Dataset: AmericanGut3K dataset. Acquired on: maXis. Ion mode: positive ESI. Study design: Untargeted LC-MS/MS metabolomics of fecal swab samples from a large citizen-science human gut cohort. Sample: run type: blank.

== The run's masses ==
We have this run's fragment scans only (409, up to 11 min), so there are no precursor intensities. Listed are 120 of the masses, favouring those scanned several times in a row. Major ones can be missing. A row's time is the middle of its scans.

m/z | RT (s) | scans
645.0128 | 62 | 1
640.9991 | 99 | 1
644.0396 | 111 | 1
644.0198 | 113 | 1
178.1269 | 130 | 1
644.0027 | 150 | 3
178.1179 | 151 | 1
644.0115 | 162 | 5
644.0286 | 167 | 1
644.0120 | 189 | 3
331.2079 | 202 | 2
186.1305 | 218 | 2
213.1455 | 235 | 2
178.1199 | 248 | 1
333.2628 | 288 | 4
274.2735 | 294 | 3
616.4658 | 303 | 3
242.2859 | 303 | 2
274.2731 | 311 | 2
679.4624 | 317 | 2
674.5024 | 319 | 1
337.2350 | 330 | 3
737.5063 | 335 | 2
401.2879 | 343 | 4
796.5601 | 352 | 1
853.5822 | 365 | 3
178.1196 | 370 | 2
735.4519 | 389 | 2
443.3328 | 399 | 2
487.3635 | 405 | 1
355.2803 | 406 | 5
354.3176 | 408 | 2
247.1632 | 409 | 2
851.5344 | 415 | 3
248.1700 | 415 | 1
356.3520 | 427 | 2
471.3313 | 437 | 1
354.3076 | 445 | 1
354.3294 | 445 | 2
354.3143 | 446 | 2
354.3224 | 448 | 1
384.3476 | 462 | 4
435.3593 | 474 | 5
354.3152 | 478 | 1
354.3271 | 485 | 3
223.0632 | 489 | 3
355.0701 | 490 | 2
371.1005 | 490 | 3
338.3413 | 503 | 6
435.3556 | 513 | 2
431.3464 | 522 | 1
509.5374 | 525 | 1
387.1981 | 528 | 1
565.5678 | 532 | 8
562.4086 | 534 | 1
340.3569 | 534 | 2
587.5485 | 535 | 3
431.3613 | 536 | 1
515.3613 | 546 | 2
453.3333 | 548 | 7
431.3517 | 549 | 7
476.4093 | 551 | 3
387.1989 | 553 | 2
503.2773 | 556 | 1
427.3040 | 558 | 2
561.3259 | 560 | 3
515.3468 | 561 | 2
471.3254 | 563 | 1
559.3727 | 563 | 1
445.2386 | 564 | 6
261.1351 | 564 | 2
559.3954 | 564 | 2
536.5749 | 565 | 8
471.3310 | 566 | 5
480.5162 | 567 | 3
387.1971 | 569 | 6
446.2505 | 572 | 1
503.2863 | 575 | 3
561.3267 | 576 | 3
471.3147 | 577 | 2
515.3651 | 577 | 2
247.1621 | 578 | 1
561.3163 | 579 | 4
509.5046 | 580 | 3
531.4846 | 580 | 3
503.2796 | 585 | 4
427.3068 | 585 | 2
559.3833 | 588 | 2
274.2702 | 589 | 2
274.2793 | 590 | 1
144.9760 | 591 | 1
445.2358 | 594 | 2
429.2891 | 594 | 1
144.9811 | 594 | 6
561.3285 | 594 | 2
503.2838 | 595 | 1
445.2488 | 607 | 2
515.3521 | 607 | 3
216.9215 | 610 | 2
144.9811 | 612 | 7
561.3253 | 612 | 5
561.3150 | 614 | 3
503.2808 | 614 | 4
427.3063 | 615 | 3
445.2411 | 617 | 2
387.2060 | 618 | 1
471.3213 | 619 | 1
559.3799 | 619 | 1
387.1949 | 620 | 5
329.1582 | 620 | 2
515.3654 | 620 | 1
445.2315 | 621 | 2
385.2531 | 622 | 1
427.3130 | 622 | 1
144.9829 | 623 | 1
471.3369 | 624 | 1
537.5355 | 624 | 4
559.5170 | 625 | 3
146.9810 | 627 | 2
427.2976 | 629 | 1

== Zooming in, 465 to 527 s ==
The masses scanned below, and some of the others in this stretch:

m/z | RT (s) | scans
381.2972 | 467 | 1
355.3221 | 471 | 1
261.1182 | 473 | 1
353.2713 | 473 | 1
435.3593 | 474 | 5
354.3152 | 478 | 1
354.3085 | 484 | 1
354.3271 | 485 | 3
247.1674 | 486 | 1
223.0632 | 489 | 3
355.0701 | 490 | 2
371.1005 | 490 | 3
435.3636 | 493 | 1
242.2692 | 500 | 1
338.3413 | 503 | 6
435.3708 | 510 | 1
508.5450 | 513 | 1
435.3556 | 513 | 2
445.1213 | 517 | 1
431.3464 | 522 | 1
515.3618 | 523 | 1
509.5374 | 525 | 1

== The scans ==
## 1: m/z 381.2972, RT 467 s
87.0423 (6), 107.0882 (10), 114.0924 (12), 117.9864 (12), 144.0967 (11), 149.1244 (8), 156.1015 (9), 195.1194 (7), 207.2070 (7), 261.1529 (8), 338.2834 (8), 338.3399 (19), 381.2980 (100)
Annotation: Best ion formula, uncertain: C23H41O4+. This scan alone may not settle the call.

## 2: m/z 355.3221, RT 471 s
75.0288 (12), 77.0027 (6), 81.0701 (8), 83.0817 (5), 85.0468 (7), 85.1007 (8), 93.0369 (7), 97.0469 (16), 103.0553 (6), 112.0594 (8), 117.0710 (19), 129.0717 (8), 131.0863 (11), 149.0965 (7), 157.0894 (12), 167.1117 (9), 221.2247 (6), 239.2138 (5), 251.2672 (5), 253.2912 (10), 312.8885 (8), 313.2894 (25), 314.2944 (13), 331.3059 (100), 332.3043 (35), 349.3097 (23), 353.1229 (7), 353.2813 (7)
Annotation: Small ions: 149.0965 C10H13O+, 131.0863 C10H11+, 85.1007 C6H13+, 81.0701 C6H9+.

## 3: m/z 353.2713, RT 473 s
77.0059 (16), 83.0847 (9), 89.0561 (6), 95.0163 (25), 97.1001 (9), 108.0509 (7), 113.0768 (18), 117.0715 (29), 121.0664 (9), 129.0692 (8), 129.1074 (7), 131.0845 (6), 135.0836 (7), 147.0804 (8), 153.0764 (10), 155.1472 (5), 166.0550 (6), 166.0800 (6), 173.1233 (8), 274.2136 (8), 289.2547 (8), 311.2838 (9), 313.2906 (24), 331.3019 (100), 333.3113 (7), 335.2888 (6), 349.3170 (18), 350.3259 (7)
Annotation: Small ions: 131.0845 C10H11+, 129.0692 C10H9+, 97.1001 C7H13+, 83.0847 C6H11+.

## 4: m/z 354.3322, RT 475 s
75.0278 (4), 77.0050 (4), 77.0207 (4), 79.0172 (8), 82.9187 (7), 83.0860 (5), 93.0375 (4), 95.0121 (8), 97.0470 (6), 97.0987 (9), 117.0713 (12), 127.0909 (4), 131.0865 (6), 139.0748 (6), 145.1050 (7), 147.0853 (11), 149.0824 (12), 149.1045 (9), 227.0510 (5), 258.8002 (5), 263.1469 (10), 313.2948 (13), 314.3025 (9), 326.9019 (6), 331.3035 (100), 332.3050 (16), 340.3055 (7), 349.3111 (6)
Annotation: Small ions: 95.0121 C5H3O2+, 83.0860 C6H11+, 79.0172 C5H3O+.

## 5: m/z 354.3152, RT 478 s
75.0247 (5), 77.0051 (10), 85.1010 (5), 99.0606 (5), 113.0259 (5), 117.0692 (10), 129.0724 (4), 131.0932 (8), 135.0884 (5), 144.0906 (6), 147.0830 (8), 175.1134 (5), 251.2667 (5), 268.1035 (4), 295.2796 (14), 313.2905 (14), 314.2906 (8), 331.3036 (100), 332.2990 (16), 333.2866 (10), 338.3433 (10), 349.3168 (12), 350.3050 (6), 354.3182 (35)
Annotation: Small ions: 117.0692 C9H9+, 85.1010 C6H13+.

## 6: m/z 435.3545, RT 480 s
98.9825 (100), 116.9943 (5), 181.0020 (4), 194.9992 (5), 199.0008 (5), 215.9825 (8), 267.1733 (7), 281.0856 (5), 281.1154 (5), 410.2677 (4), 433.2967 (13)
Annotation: Best ion formula, uncertain: C24H48N2NaO3+. This scan alone may not settle the call. Some main peaks are unassigned, so the spectrum may be mixed.

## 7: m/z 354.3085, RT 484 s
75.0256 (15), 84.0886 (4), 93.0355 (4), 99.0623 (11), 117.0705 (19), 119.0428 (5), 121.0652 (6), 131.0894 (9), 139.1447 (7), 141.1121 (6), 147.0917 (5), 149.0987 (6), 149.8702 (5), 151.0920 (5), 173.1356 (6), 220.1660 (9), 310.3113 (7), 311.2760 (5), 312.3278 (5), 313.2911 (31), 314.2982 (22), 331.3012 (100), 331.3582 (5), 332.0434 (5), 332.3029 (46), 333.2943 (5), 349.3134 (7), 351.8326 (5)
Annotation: Small ions: 121.0652 C8H9O+, 117.0705 C9H9+.

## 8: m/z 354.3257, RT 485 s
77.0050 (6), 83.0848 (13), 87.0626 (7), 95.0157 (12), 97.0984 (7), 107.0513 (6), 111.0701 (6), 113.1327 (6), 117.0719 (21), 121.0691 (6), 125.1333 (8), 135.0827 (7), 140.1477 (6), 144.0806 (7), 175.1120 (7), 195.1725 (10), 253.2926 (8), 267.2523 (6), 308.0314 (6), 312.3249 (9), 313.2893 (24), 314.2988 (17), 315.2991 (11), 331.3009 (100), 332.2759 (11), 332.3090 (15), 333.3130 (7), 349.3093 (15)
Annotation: Small ions: 144.0806 C10H10N+, 113.1327 C8H17+, 83.0848 C6H11+.

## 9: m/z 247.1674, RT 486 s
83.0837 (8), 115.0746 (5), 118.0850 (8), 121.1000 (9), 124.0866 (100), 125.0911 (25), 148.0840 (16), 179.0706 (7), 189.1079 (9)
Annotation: Best ion formula, uncertain: C12H19N6+. This scan alone may not settle the call. (p = 0.73)

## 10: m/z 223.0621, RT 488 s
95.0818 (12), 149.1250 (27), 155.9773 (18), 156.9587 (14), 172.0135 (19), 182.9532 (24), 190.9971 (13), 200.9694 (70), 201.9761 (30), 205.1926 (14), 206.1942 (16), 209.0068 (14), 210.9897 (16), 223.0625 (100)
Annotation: Reads as inorganic or metal-containing ion. This scan alone may not settle the call. (p = 0.75)

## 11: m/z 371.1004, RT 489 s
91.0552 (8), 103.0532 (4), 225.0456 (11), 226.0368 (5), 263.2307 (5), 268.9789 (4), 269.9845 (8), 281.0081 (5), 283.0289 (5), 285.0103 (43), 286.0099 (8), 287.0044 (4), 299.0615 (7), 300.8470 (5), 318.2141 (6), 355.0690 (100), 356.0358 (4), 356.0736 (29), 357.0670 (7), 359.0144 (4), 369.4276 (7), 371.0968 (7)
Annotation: Reads as siloxane background ion. (p = 0.95)

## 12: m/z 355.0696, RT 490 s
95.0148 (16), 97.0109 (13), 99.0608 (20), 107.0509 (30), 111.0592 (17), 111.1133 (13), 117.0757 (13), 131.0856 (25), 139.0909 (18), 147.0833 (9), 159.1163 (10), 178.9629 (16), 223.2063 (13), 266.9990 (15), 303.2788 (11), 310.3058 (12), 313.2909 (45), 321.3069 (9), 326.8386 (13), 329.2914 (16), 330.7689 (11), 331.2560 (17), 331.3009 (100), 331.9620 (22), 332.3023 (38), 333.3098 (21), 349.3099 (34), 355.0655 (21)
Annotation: Small ions: 131.0856 C10H11+.

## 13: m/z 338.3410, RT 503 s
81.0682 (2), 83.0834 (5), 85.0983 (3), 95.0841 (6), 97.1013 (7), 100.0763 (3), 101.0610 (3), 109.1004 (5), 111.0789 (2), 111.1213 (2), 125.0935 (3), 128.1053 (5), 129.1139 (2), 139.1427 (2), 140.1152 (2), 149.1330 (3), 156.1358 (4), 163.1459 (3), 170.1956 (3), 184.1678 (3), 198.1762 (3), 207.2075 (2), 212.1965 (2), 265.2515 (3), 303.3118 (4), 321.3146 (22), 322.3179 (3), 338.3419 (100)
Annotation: Precursor loses NH3 to 321.3146. Probably FA 22:1 amide, C22H43NO, as [M+H]+.

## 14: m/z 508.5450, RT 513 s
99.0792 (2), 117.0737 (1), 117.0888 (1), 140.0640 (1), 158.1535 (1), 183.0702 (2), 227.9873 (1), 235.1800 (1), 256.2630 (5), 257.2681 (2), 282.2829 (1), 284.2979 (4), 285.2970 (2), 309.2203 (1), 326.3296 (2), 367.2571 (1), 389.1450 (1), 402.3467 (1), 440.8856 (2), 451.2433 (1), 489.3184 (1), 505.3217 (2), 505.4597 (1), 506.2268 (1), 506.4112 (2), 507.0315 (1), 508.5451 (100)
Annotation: Best ion formula, uncertain: C34H70NO+.

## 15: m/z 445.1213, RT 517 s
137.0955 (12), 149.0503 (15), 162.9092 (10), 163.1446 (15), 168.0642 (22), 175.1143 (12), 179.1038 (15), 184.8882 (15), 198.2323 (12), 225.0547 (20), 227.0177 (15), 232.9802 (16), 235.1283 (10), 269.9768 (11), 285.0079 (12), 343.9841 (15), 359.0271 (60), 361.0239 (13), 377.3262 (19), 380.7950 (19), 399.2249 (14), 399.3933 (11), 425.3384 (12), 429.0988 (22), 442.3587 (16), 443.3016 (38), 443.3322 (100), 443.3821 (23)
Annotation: Best ion formula, uncertain: C20H26KN2O5S+. This scan alone may not settle the call.

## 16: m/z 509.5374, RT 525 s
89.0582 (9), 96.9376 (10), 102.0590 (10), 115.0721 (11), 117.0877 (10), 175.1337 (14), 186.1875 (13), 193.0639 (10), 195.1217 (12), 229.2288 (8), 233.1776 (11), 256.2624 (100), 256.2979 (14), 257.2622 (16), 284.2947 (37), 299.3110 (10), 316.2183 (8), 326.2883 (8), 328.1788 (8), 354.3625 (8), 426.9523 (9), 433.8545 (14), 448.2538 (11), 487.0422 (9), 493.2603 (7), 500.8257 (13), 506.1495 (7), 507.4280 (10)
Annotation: Ranked ion formulas (unconfirmed): C33H69N2O+, score 0.08.

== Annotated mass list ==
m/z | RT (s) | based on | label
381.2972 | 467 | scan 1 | tentatively C23H41O4+
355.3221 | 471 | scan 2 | unknown
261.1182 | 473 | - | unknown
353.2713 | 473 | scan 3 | unknown
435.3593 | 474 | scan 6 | tentatively C24H48N2NaO3+ (the spectrum may be mixed)
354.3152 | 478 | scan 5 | unknown
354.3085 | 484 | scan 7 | unknown
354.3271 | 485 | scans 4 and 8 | unknown
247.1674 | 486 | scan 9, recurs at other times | tentatively C12H19N6+ (perhaps background, or a peak's tail)
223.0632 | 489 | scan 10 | probably an inorganic or metal-containing ion
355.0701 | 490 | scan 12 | unknown
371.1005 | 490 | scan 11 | probably a siloxane background ion
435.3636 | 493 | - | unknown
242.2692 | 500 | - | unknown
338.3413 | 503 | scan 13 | likely FA 22:1 amide, C22H43NO [M+H]+, usually a lab contaminant
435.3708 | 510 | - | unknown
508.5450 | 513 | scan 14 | tentatively C34H70NO+
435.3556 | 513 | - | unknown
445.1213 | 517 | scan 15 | tentatively C20H26KN2O5S+
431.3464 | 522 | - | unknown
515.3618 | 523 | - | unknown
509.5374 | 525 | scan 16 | unknown